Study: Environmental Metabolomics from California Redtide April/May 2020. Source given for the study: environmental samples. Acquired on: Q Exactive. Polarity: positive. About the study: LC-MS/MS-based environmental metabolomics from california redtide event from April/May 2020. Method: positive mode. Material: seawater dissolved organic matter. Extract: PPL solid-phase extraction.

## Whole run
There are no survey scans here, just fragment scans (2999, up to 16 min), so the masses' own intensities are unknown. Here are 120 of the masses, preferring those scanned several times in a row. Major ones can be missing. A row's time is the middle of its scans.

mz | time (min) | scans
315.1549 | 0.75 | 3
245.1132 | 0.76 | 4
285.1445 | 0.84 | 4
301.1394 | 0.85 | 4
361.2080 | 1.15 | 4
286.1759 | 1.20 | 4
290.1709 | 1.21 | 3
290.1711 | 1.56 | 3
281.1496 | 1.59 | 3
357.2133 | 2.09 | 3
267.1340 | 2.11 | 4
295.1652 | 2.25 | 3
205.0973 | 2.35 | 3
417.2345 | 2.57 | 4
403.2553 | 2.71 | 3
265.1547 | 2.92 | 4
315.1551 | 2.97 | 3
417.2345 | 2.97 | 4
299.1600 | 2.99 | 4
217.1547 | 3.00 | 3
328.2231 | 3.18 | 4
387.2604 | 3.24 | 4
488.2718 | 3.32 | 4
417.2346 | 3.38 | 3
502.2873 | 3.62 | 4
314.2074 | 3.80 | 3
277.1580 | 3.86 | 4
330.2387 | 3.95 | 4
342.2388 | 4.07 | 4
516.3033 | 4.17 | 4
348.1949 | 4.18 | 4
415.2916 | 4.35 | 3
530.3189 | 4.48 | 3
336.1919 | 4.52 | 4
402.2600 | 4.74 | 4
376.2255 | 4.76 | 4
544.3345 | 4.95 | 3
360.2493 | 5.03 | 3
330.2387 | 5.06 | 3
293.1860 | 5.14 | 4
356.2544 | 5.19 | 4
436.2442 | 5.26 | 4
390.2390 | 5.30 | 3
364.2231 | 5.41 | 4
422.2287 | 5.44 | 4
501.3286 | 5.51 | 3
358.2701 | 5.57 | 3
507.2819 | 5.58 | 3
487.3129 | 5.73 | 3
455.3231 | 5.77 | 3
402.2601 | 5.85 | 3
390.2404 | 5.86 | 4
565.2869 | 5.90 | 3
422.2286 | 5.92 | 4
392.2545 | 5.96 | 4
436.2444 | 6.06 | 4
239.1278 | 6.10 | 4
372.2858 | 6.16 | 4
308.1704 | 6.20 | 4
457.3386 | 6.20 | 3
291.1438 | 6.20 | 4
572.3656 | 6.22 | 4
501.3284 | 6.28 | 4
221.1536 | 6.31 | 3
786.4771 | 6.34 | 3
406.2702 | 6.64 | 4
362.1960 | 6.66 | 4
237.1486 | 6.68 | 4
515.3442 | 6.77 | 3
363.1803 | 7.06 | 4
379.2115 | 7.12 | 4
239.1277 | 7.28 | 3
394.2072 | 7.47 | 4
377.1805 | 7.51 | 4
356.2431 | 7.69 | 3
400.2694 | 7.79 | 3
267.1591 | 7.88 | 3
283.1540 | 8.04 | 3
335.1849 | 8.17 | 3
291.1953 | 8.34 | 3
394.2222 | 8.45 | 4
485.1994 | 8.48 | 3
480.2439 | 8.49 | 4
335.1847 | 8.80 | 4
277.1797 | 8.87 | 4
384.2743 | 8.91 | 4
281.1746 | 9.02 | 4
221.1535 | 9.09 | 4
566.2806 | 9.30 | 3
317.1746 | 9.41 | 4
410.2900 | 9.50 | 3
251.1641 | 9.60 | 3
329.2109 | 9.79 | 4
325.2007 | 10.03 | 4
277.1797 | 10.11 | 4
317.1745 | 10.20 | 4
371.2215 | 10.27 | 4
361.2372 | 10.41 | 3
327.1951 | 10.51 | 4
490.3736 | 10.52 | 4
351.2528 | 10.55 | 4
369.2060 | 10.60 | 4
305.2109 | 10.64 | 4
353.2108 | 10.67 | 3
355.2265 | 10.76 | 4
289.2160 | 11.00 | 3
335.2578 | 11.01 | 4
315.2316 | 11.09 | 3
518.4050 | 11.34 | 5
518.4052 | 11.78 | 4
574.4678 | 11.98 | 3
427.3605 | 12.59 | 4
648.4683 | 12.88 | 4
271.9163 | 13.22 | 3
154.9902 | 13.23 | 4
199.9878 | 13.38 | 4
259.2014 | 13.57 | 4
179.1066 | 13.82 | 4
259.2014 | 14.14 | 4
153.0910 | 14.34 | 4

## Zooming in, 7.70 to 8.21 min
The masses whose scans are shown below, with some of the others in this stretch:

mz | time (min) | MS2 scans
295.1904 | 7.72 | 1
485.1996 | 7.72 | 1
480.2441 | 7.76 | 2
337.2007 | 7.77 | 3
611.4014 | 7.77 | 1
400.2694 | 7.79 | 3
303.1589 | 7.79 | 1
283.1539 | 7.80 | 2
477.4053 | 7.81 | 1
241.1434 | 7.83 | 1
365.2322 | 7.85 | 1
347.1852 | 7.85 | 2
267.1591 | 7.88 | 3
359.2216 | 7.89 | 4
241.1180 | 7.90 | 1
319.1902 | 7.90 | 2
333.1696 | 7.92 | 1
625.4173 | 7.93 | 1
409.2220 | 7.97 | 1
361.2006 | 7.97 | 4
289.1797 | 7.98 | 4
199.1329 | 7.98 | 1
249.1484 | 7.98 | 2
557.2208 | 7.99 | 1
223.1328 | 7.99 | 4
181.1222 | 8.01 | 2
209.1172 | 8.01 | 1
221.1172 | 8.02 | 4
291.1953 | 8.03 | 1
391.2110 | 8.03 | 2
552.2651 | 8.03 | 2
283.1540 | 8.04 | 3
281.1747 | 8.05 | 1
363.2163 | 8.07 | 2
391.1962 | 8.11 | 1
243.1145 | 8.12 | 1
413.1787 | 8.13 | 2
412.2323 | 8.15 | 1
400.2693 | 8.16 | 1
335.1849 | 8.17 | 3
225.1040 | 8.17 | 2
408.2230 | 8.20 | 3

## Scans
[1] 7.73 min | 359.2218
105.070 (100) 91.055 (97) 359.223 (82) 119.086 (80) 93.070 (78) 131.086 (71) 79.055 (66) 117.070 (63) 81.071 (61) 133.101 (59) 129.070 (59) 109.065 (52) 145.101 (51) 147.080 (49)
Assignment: Likely formula C22H30O4 ([M+H]+, ion C22H31O4+).
Annotated peaks:
  359.223 C22H31O4+ (precursor)
  147.080 C10H11O+
  145.101 C11H13+
  133.101 C10H13+
  131.086 C10H11+
  129.070 C10H9+
  119.086 C9H11+
  117.070 C9H9+
  109.065 C7H9O+
  105.070 C8H9+
  93.070 C7H9+
  91.055 C7H7+
  81.071 C6H9+
  79.055 C6H7+
Structure candidates for C22H30O4 [M+H]+, most likely first:
  Canrenoic acid, CC12CCC(=O)C=C1C=CC1C2CCC2(C)C1CCC2(O)CCC(=O)O (0.24)
  13-epi-13-J4-NeuroP, CCC1C(=O)C=CC1C=CC(O)CC=CCC=CCC=CCCC(=O)O (0.04)
  other (0.72)

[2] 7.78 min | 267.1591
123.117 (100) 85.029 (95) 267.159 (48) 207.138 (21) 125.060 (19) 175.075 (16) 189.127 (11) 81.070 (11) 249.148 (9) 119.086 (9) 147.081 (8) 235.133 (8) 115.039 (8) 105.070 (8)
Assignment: Composition C15H23O4+; not identified further.
Annotated peaks:
  267.159 C15H23O4+ (precursor)
  249.148 C15H21O3+ (H2O lost)
  235.133 C14H19O3+ (CH4O lost)
  207.138 C13H19O2+ (C2H4O2 lost)
  189.127 C13H17O+ (C2H6O3 lost)
  147.081 C10H11O+
  125.060 C7H9O2+
  123.117 C9H15+
  119.086 C9H11+
  115.039 C5H7O3+
  105.070 C8H9+
  85.029 C4H5O2+
  81.070 C6H9+

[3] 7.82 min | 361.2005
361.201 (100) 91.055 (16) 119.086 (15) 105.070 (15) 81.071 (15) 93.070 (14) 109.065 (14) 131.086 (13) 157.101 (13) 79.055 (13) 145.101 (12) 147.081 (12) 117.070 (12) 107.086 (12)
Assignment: Composition C21H29O5+; not identified further.
Annotated peaks:
  361.201 C21H29O5+ (precursor)
  157.101 C12H13+
  147.081 C10H11O+
  145.101 C11H13+
  131.086 C10H11+
  119.086 C9H11+
  117.070 C9H9+
  109.065 C7H9O+
  107.086 C8H11+
  105.070 C8H9+
  93.070 C7H9+
  91.055 C7H7+
  81.071 C6H9+
  79.055 C6H7+

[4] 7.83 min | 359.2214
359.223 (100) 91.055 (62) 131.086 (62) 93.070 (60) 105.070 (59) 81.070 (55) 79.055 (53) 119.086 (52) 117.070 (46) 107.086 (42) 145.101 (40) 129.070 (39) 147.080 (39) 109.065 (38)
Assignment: Likely formula C22H30O4 ([M+H]+, ion C22H31O4+).
Annotated peaks:
  359.223 C22H31O4+ (precursor)
  147.080 C10H11O+
  145.101 C11H13+
  131.086 C10H11+
  129.070 C10H9+
  119.086 C9H11+
  117.070 C9H9+
  109.065 C7H9O+
  107.086 C8H11+
  105.070 C8H9+
  93.070 C7H9+
  91.055 C7H7+
  81.070 C6H9+
  79.055 C6H7+
Structure candidates for C22H30O4 [M+H]+, most likely first:
  Canrenoic acid, CC12CCC(=O)C=C1C=CC1C2CCC2(C)C1CCC2(O)CCC(=O)O (0.24)
  13-epi-13-J4-NeuroP, CCC1C(=O)C=CC1C=CC(O)CC=CCC=CCC=CCCC(=O)O (0.04)
  other (0.72)

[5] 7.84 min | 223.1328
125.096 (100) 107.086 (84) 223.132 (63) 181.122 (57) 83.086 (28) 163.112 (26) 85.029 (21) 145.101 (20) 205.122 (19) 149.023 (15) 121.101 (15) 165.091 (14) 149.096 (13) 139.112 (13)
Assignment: Composition C13H19O3+; not identified further.
Annotated peaks:
  223.132 C13H19O3+ (precursor)
  205.122 C13H17O2+ (H2O lost)
  181.122 C11H17O2+ (C2H2O lost)
  165.091 C10H13O2+ (C3H6O lost)
  163.112 C11H15O+ (C2H4O2 lost)
  149.096 C10H13O+ (C3H6O2 lost)
  145.101 C11H13+ (C2H6O3 lost)
  139.112 C9H15O+ (C4H4O2 lost)
  125.096 C8H13O+ (C5H6O2 lost)
  121.101 C9H13+
  107.086 C8H11+
  85.029 C4H5O2+
  83.086 C6H11+

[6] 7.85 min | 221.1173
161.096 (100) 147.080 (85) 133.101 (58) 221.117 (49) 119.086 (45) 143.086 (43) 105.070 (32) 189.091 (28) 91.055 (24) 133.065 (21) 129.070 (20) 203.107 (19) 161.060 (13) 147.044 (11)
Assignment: Composition C13H17O3+; not identified further.
Annotated peaks:
  221.117 C13H17O3+ (precursor)
  203.107 C13H15O2+ (H2O lost)
  189.091 C12H13O2+ (CH4O lost)
  161.096 C11H13O+ (C2H4O2 lost)
  161.060 C10H9O2+ (C3H8O lost)
  147.080 C10H11O+ (C3H6O2 lost)
  147.044 C9H7O2+ (C4H10O lost)
  143.086 C11H11+ (C2H6O3 lost)
  133.101 C10H13+ (C3H4O3 lost)
  133.065 C9H9O+ (C4H8O2 lost)
  129.070 C10H9+ (C3H8O3 lost)
  119.086 C9H11+
  105.070 C8H9+
  91.055 C7H7+

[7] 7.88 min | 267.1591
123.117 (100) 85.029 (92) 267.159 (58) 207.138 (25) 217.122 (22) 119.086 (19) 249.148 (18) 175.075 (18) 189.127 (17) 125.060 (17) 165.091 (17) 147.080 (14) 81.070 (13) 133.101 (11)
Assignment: Composition C15H23O4+; not identified further.
Annotated peaks:
  267.159 C15H23O4+ (precursor)
  249.148 C15H21O3+ (H2O lost)
  217.122 C14H17O2+
  207.138 C13H19O2+ (C2H4O2 lost)
  189.127 C13H17O+ (C2H6O3 lost)
  165.091 C10H13O2+
  147.080 C10H11O+
  133.101 C10H13+
  125.060 C7H9O2+
  123.117 C9H15+
  119.086 C9H11+
  85.029 C4H5O2+
  81.070 C6H9+

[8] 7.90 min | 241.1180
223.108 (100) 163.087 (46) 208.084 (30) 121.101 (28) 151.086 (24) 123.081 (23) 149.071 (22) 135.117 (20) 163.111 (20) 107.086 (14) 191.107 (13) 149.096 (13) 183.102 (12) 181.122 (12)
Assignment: Likely formula C11H16N2O4 ([M+H]+, ion C11H17N2O4+).
Annotated peaks:
  223.108 C11H15N2O3+ (H2O lost)
  208.084 C10H12N2O3+•
  183.102 C10H15O3+ (CH2N2O lost)
  163.087 C9H11N2O+ (C2H6O3 lost)
  151.086 C8H11N2O+ (C3H6O3 lost)
  149.096 C10H13O+ (CH4N2O3 lost)
  149.071 C8H9N2O+ (C3H8O3 lost)
  135.117 C10H15+
  123.081 C8H11O+
  121.101 C9H13+
  107.086 C8H11+

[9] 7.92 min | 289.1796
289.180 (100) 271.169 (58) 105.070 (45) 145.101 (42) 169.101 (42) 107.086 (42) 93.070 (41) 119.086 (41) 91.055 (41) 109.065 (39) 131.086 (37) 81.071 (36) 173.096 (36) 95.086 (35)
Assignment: Composition C18H25O3+; not identified further.
Annotated peaks:
  289.180 C18H25O3+ (precursor)
  271.169 C18H23O2+ (H2O lost)
  173.096 C12H13O+
  169.101 C13H13+
  145.101 C11H13+
  131.086 C10H11+
  119.086 C9H11+
  109.065 C7H9O+
  107.086 C8H11+
  105.070 C8H9+
  95.086 C7H11+
  93.070 C7H9+
  91.055 C7H7+
  81.071 C6H9+

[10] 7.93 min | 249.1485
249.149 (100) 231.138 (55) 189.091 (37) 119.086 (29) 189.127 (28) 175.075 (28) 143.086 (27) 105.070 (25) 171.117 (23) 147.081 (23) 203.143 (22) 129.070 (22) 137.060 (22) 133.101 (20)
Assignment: Composition C15H21O3+; not identified further.
Annotated peaks:
  249.149 C15H21O3+ (precursor)
  231.138 C15H19O2+ (H2O lost)
  203.143 C14H19O+ (CH2O2 lost)
  189.127 C13H17O+ (C2H4O2 lost)
  189.091 C12H13O2+ (C3H8O lost)
  175.075 C11H11O2+ (C4H10O lost)
  171.117 C13H15+ (C2H6O3 lost)
  147.081 C10H11O+
  143.086 C11H11+
  137.060 C8H9O2+
  133.101 C10H13+
  129.070 C10H9+
  119.086 C9H11+
  105.070 C8H9+

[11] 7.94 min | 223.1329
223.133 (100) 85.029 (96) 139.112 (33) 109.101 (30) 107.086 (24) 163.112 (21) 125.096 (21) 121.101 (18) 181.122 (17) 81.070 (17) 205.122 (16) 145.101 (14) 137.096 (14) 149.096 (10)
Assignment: Composition C13H19O3+; not identified further.
Annotated peaks:
  223.133 C13H19O3+ (precursor)
  205.122 C13H17O2+ (H2O lost)
  181.122 C11H17O2+ (C2H2O lost)
  163.112 C11H15O+ (C2H4O2 lost)
  149.096 C10H13O+ (C3H6O2 lost)
  145.101 C11H13+ (C2H6O3 lost)
  139.112 C9H15O+ (C4H4O2 lost)
  137.096 C9H13O+ (C4H6O2 lost)
  125.096 C8H13O+ (C5H6O2 lost)
  121.101 C9H13+
  109.101 C8H13+
  107.086 C8H11+
  85.029 C4H5O2+
  81.070 C6H9+

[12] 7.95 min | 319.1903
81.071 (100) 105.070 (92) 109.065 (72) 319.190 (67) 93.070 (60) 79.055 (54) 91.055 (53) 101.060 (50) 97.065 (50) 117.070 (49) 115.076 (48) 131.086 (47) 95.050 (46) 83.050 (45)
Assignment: Likely formula C19H26O4 ([M+H]+, ion C19H27O4+).
Annotated peaks:
  319.190 C19H27O4+ (precursor)
  131.086 C10H11+
  117.070 C9H9+
  115.076 C6H11O2+
  109.065 C7H9O+
  105.070 C8H9+
  101.060 C5H9O2+
  97.065 C6H9O+
  95.050 C6H7O+
  93.070 C7H9+
  91.055 C7H7+
  83.050 C5H7O+
  81.071 C6H9+
  79.055 C6H7+

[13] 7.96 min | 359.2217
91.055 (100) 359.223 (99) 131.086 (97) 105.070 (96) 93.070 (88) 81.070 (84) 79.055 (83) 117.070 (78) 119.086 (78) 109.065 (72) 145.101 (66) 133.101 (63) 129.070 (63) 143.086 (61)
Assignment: Likely formula C22H30O4 ([M+H]+, ion C22H31O4+).
Annotated peaks:
  359.223 C22H31O4+ (precursor)
  145.101 C11H13+
  143.086 C11H11+
  133.101 C10H13+
  131.086 C10H11+
  129.070 C10H9+
  119.086 C9H11+
  117.070 C9H9+
  109.065 C7H9O+
  105.070 C8H9+
  93.070 C7H9+
  91.055 C7H7+
  81.070 C6H9+
  79.055 C6H7+
Structure candidates for C22H30O4 [M+H]+, most likely first:
  Canrenoic acid, CC12CCC(=O)C=C1C=CC1C2CCC2(C)C1CCC2(O)CCC(=O)O (0.24)
  13-epi-13-J4-NeuroP, CCC1C(=O)C=CC1C=CC(O)CC=CCC=CCC=CCCC(=O)O (0.04)
  other (0.72)

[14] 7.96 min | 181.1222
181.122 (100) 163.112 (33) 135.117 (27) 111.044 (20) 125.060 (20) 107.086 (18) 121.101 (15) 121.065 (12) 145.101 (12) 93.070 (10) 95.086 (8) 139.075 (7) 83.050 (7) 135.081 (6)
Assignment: Composition C11H17O2+; not identified further.
Annotated peaks:
  181.122 C11H17O2+ (precursor)
  163.112 C11H15O+ (H2O lost)
  145.101 C11H13+ (2 H2O lost)
  139.075 C8H11O2+ (C3H6 lost)
  135.117 C10H15+ (CH2O2 lost)
  135.081 C9H11O+ (C2H6O lost)
  125.060 C7H9O2+ (C4H8 lost)
  121.101 C9H13+ (C2H4O2 lost)
  121.065 C8H9O+ (C3H8O lost)
  111.044 C6H7O2+ (C5H10 lost)
  107.086 C8H11+ (C3H6O2 lost)
  95.086 C7H11+ (C4H6O2 lost)
  93.070 C7H9+ (C4H8O2 lost)
  83.050 C5H7O+ (C6H10O lost)

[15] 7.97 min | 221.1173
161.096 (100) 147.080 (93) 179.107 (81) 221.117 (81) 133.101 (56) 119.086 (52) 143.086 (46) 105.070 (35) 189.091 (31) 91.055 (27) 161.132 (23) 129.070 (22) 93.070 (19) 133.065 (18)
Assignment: Composition C13H17O3+; not identified further.
Annotated peaks:
  221.117 C13H17O3+ (precursor)
  189.091 C12H13O2+ (CH4O lost)
  179.107 C11H15O2+ (C2H2O lost)
  161.096 C11H13O+ (C2H4O2 lost)
  147.080 C10H11O+ (C3H6O2 lost)
  143.086 C11H11+ (C2H6O3 lost)
  133.101 C10H13+ (C3H4O3 lost)
  133.065 C9H9O+ (C4H8O2 lost)
  129.070 C10H9+ (C3H8O3 lost)
  119.086 C9H11+
  105.070 C8H9+
  93.070 C7H9+
  91.055 C7H7+

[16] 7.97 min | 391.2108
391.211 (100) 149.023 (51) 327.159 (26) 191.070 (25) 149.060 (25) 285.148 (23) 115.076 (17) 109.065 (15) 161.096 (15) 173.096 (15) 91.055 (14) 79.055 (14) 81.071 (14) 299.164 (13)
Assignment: Composition C22H31O6+; not identified further.
Annotated peaks:
  391.211 C22H31O6+ (precursor)
  327.159 C20H23O4+
  299.164 C19H23O3+ (C3H8O3 lost)
  285.148 C18H21O3+
  191.070 C11H11O3+
  173.096 C12H13O+
  161.096 C11H13O+
  149.060 C9H9O2+
  149.023 C8H5O3+
  115.076 C6H11O2+
  109.065 C7H9O+
  91.055 C7H7+
  81.071 C6H9+
  79.055 C6H7+

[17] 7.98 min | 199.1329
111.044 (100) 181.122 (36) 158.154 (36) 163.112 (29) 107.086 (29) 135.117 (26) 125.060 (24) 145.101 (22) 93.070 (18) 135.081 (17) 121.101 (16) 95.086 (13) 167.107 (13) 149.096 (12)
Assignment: Likely formula C11H18O3 ([M+H]+, ion C11H19O3+).
Annotated peaks:
  181.122 C11H17O2+ (H2O lost)
  167.107 C10H15O2+ (CH4O lost)
  163.112 C11H15O+ (2 H2O lost)
  149.096 C10H13O+
  145.101 C11H13+ (3 H2O lost)
  135.117 C10H15+ (CH2O2 + H2O lost)
  135.081 C9H11O+
  125.060 C7H9O2+ (C4H10O lost)
  121.101 C9H13+ (C2H6O3 lost)
  111.044 C6H7O2+ (C5H12O lost)
  107.086 C8H11+ (C3H8O3 lost)
  95.086 C7H11+
  93.070 C7H9+

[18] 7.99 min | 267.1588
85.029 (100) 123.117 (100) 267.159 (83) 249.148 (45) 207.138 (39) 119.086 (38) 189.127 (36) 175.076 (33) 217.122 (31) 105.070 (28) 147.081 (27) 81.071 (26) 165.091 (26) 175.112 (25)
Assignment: Composition C15H23O4+; not identified further.
Annotated peaks:
  267.159 C15H23O4+ (precursor)
  249.148 C15H21O3+ (H2O lost)
  217.122 C14H17O2+
  207.138 C13H19O2+ (C2H4O2 lost)
  189.127 C13H17O+ (C2H6O3 lost)
  175.112 C12H15O+ (C3H8O3 lost)
  165.091 C10H13O2+
  147.081 C10H11O+
  123.117 C9H15+
  119.086 C9H11+
  105.070 C8H9+
  85.029 C4H5O2+
  81.071 C6H9+

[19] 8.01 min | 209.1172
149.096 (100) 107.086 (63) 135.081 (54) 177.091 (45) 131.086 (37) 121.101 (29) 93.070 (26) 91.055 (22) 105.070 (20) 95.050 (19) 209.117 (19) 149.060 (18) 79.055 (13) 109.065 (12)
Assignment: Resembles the [M+H]+ spectrum of Methyl jasmonate (CCC=CCC1C(=O)CCC1CC(=O)OC, m/z 225.1485); the precursor differs by -CH4. (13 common, 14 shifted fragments) Likely C12H16O3, observed as [M+H]+. The scaffold is a hypothesis.
Annotated peaks:
  209.117 C12H17O3+ (precursor)
  177.091 C11H13O2+ (CH4O lost)
  149.096 C10H13O+ (C2H4O2 lost)
  149.060 C9H9O2+ (C3H8O lost)
  135.081 C9H11O+ (C3H6O2 lost)
  131.086 C10H11+ (C2H6O3 lost)
  121.101 C9H13+ (C3H4O3 lost)
  109.065 C7H9O+
  107.086 C8H11+
  105.070 C8H9+
  95.050 C6H7O+
  93.070 C7H9+
  91.055 C7H7+
  79.055 C6H7+

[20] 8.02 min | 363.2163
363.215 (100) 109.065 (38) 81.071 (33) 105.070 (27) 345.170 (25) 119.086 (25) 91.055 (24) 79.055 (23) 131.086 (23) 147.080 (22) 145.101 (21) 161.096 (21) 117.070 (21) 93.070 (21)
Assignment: C21H30O5, [M+H]+: Hydrocortisone or an isomer (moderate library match). CC12CCC(=O)C=C1CCC1C2C(O)CC2(C)C1CCC2(O)C(=O)CO. (Lipids and lipid-like molecules / Steroids and steroid derivatives).
Annotated peaks:
  363.215 C21H31O5+ (precursor)
  161.096 C11H13O+
  147.080 C10H11O+
  145.101 C11H13+
  131.086 C10H11+
  119.086 C9H11+
  117.070 C9H9+
  109.065 C7H9O+
  105.070 C8H9+
  93.070 C7H9+
  91.055 C7H7+
  81.071 C6H9+
  79.055 C6H7+

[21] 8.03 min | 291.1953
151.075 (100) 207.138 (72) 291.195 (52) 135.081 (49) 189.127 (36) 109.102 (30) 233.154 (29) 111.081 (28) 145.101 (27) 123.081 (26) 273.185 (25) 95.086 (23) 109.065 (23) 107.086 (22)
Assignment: Composition C18H27O3+; not identified further.
Annotated peaks:
  291.195 C18H27O3+ (precursor)
  273.185 C18H25O2+ (H2O lost)
  233.154 C15H21O2+ (C3H6O lost)
  207.138 C13H19O2+ (C5H8O lost)
  189.127 C13H17O+
  151.075 C9H11O2+
  145.101 C11H13+
  135.081 C9H11O+
  123.081 C8H11O+
  111.081 C7H11O+
  109.102 C8H13+
  109.065 C7H9O+
  107.086 C8H11+
  95.086 C7H11+

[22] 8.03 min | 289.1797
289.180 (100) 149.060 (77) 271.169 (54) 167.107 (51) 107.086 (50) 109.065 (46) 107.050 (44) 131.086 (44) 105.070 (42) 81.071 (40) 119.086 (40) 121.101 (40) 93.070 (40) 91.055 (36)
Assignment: Likely formula C18H24O3 ([M+H]+, ion C18H25O3+).
Annotated peaks:
  289.180 C18H25O3+ (precursor)
  271.169 C18H23O2+ (H2O lost)
  167.107 C10H15O2+
  149.060 C9H9O2+
  131.086 C10H11+
  121.101 C9H13+
  119.086 C9H11+
  109.065 C7H9O+
  107.086 C8H11+
  107.050 C7H7O+
  105.070 C8H9+
  93.070 C7H9+
  91.055 C7H7+
  81.071 C6H9+

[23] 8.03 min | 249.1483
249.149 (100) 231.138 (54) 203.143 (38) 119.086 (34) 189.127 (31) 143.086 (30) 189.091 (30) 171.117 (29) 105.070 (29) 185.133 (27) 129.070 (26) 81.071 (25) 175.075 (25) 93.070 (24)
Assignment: Composition C15H21O3+; not identified further.
Annotated peaks:
  249.149 C15H21O3+ (precursor)
  231.138 C15H19O2+ (H2O lost)
  203.143 C14H19O+ (CH2O2 lost)
  189.127 C13H17O+ (C2H4O2 lost)
  189.091 C12H13O2+ (C3H8O lost)
  185.133 C14H17+ (CH2O2 + H2O lost)
  175.075 C11H11O2+ (C4H10O lost)
  171.117 C13H15+ (C2H6O3 lost)
  143.086 C11H11+
  129.070 C10H9+
  119.086 C9H11+
  105.070 C8H9+
  93.070 C7H9+
  81.071 C6H9+

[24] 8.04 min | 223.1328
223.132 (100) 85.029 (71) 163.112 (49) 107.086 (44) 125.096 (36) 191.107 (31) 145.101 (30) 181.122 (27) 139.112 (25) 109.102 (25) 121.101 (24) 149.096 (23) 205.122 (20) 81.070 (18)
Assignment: Composition C13H19O3+; not identified further.
Annotated peaks:
  223.132 C13H19O3+ (precursor)
  205.122 C13H17O2+ (H2O lost)
  191.107 C12H15O2+ (CH4O lost)
  181.122 C11H17O2+ (C2H2O lost)
  163.112 C11H15O+ (C2H4O2 lost)
  149.096 C10H13O+ (C3H6O2 lost)
  145.101 C11H13+ (C2H6O3 lost)
  139.112 C9H15O+ (C4H4O2 lost)
  125.096 C8H13O+ (C5H6O2 lost)
  121.101 C9H13+
  109.102 C8H13+
  107.086 C8H11+
  85.029 C4H5O2+
  81.070 C6H9+

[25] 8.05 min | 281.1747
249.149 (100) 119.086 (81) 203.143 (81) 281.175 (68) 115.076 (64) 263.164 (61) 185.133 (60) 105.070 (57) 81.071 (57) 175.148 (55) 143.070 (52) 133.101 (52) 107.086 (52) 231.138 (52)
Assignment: Composition C16H25O4+; not identified further.
Annotated peaks:
  281.175 C16H25O4+ (precursor)
  263.164 C16H23O3+ (H2O lost)
  249.149 C15H21O3+ (CH4O lost)
  231.138 C15H19O2+
  203.143 C14H19O+ (C2H6O3 lost)
  185.133 C14H17+
  175.148 C13H19+
  143.070 C7H11O3+
  133.101 C10H13+
  119.086 C9H11+
  115.076 C6H11O2+
  107.086 C8H11+
  105.070 C8H9+
  81.071 C6H9+

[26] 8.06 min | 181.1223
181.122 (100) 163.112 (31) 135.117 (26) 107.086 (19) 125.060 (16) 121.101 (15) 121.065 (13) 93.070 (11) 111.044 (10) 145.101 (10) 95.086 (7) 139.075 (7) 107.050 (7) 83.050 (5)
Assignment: [M+H]+ of C11H16O2. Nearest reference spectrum Dihydroactinidiolide, CC1(C)CCCC2(C)OC(=O)C=C12; the fit is partial, so an isomer is as likely. (Benzofurans).
Annotated peaks:
  181.122 C11H17O2+ (precursor)
  163.112 C11H15O+ (H2O lost)
  145.101 C11H13+ (2 H2O lost)
  139.075 C8H11O2+ (C3H6 lost)
  135.117 C10H15+ (CH2O2 lost)
  125.060 C7H9O2+ (C4H8 lost)
  121.101 C9H13+ (C2H4O2 lost)
  121.065 C8H9O+ (C3H8O lost)
  111.044 C6H7O2+ (C5H10 lost)
  107.086 C8H11+ (C3H6O2 lost)
  107.050 C7H7O+ (C4H10O lost)
  95.086 C7H11+ (C4H6O2 lost)
  93.070 C7H9+ (C4H8O2 lost)

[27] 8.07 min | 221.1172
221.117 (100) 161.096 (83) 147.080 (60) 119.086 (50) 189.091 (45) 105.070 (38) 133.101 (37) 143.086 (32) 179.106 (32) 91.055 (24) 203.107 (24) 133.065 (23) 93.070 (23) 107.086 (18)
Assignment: Composition C13H17O3+; not identified further.
Annotated peaks:
  221.117 C13H17O3+ (precursor)
  203.107 C13H15O2+ (H2O lost)
  189.091 C12H13O2+ (CH4O lost)
  179.106 C11H15O2+ (C2H2O lost)
  161.096 C11H13O+ (C2H4O2 lost)
  147.080 C10H11O+ (C3H6O2 lost)
  143.086 C11H11+ (C2H6O3 lost)
  133.101 C10H13+ (C3H4O3 lost)
  133.065 C9H9O+ (C4H8O2 lost)
  119.086 C9H11+
  107.086 C8H11+
  105.070 C8H9+
  93.070 C7H9+
  91.055 C7H7+

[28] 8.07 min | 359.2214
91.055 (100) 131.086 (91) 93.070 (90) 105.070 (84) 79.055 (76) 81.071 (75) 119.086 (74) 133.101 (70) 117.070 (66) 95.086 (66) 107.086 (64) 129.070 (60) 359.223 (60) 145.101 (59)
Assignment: Likely formula C22H30O4 ([M+H]+, ion C22H31O4+).
Annotated peaks:
  359.223 C22H31O4+ (precursor)
  145.101 C11H13+
  133.101 C10H13+
  131.086 C10H11+
  129.070 C10H9+
  119.086 C9H11+
  117.070 C9H9+
  107.086 C8H11+
  105.070 C8H9+
  95.086 C7H11+
  93.070 C7H9+
  91.055 C7H7+
  81.071 C6H9+
  79.055 C6H7+
Structure candidates for C22H30O4 [M+H]+, most likely first:
  Canrenoic acid, CC12CCC(=O)C=C1C=CC1C2CCC2(C)C1CCC2(O)CCC(=O)O (0.24)
  13-epi-13-J4-NeuroP, CCC1C(=O)C=CC1C=CC(O)CC=CCC=CCC=CCCC(=O)O (0.04)
  other (0.72)

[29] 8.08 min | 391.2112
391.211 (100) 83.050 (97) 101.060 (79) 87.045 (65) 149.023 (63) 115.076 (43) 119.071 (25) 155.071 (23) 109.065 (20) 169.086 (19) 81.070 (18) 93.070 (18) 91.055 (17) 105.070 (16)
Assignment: Level 4: C22H31O6+.
Annotated peaks:
  391.211 C22H31O6+ (precursor)
  169.086 C9H13O3+
  155.071 C8H11O3+
  149.023 C8H5O3+
  119.071 C5H11O3+
  115.076 C6H11O2+
  109.065 C7H9O+
  105.070 C8H9+
  101.060 C5H9O2+
  93.070 C7H9+
  91.055 C7H7+
  87.045 C4H7O2+
  83.050 C5H7O+
  81.070 C6H9+

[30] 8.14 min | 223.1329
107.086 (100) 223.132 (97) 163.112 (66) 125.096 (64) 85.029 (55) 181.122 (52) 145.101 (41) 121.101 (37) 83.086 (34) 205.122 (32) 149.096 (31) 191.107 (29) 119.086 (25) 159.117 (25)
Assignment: Composition C13H19O3+; not identified further.
Annotated peaks:
  223.132 C13H19O3+ (precursor)
  205.122 C13H17O2+ (H2O lost)
  191.107 C12H15O2+ (CH4O lost)
  181.122 C11H17O2+ (C2H2O lost)
  163.112 C11H15O+ (C2H4O2 lost)
  159.117 C12H15+ (CH2O2 + H2O lost)
  149.096 C10H13O+ (C3H6O2 lost)
  145.101 C11H13+ (C2H6O3 lost)
  125.096 C8H13O+ (C5H6O2 lost)
  121.101 C9H13+
  119.086 C9H11+
  107.086 C8H11+
  85.029 C4H5O2+
  83.086 C6H11+

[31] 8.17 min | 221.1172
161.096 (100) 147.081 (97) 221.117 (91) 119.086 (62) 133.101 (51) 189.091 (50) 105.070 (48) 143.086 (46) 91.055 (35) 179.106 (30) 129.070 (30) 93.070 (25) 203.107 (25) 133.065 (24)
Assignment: Composition C13H17O3+; not identified further.
Annotated peaks:
  221.117 C13H17O3+ (precursor)
  203.107 C13H15O2+ (H2O lost)
  189.091 C12H13O2+ (CH4O lost)
  179.106 C11H15O2+ (C2H2O lost)
  161.096 C11H13O+ (C2H4O2 lost)
  147.081 C10H11O+ (C3H6O2 lost)
  143.086 C11H11+ (C2H6O3 lost)
  133.101 C10H13+ (C3H4O3 lost)
  133.065 C9H9O+ (C4H8O2 lost)
  129.070 C10H9+ (C3H8O3 lost)
  119.086 C9H11+
  105.070 C8H9+
  93.070 C7H9+
  91.055 C7H7+

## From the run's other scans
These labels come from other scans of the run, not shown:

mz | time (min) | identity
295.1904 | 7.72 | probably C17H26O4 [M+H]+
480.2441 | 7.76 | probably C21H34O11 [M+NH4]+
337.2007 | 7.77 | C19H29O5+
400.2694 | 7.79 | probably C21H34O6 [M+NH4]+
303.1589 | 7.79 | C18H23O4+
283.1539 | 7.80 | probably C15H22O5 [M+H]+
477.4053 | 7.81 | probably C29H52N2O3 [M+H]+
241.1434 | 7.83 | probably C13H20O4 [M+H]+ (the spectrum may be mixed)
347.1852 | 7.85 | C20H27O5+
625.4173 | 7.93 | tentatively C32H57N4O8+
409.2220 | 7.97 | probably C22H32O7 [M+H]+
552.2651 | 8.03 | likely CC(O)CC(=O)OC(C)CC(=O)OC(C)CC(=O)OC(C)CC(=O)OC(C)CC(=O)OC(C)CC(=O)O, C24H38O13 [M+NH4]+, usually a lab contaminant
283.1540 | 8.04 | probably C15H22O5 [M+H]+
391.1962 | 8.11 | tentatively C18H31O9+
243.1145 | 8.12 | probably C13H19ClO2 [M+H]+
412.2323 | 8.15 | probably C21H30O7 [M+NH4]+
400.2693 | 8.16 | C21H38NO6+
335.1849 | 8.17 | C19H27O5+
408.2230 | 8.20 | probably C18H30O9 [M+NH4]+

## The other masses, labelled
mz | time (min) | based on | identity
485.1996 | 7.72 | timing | probably [M+Na]+ of the molecule that gives 480.2441 (C21H34O11)
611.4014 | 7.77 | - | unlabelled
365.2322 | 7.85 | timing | probably [M+H-H2O]+ of the molecule that gives 400.2694 (C21H34O6)
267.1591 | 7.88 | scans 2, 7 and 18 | C15H23O4+
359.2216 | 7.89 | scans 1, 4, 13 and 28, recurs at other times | probably C22H30O4 [M+H]+ (perhaps background, or a peak's tail)
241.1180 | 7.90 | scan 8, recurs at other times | probably C11H16N2O4 [M+H]+ (perhaps background, or a peak's tail)
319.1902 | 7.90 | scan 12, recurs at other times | probably C19H26O4 [M+H]+ (perhaps background, or a peak's tail)
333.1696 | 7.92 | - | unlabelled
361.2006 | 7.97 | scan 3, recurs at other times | C21H29O5+ (perhaps background, or a peak's tail)
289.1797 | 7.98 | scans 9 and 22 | probably C18H24O3 [M+H]+
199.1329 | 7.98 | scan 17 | probably C11H18O3 [M+H]+
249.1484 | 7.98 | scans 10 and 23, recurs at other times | C15H21O3+ (perhaps background, or a peak's tail)
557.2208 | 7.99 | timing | probably [M+Na]+ of the molecule that gives 552.2651 (C24H38O13), usually a lab contaminant
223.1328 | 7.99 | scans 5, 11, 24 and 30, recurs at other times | C13H19O3+ (perhaps background, or a peak's tail)
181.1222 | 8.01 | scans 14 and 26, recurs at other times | tentatively Dihydroactinidiolide or an isomer, C11H16O2 [M+H]+ (perhaps background, or a peak's tail)
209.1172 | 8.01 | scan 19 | probably C12H16O3 [M+H]+
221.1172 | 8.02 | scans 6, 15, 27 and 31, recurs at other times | C13H17O3+ (perhaps background, or a peak's tail)
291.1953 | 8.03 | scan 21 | C18H27O3+
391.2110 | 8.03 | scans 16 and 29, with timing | probably [M+H-H2O]+ of the molecule that gives 409.2220 (C22H32O7)
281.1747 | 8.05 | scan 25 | C16H25O4+
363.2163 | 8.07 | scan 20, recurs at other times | tentatively Hydrocortisone or an isomer, C21H30O5 [M+H]+ (perhaps background, or a peak's tail)
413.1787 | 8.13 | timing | probably [M+Na]+ of the molecule that gives 408.2230 (C18H30O9)
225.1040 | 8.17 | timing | probably [M+H-H2O]+ of the molecule that gives 243.1145 (C13H19ClO2)

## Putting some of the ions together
- At 7.76 min, 2 masses probably come from one molecule, C21H34O11: 480.2441 [M+NH4]+ and 485.1996 [M+Na]+.
- At 7.79 min, 2 masses probably come from one molecule, C21H34O6: 400.2694 [M+NH4]+ and 365.2322 [M+H-H2O]+.
- At 7.97 min, 2 masses probably come from one molecule, C22H32O7: 409.2220 [M+H]+ and 391.2110 [M+H-H2O]+.
- At 8.03 min, 2 masses probably come from one molecule, likely CC(O)CC(=O)OC(C)CC(=O)OC(C)CC(=O)OC(C)CC(=O)OC(C)CC(=O)OC(C)CC(=O)O (C24H38O13), usually a lab contaminant: 552.2651 [M+NH4]+ and 557.2208 [M+Na]+.
- At 8.12 min, 2 masses probably come from one molecule, C13H19ClO2: 243.1145 [M+H]+ and 225.1040 [M+H-H2O]+.
- At 8.20 min, 2 masses probably come from one molecule, C18H30O9: 408.2230 [M+NH4]+ and 413.1787 [M+Na]+.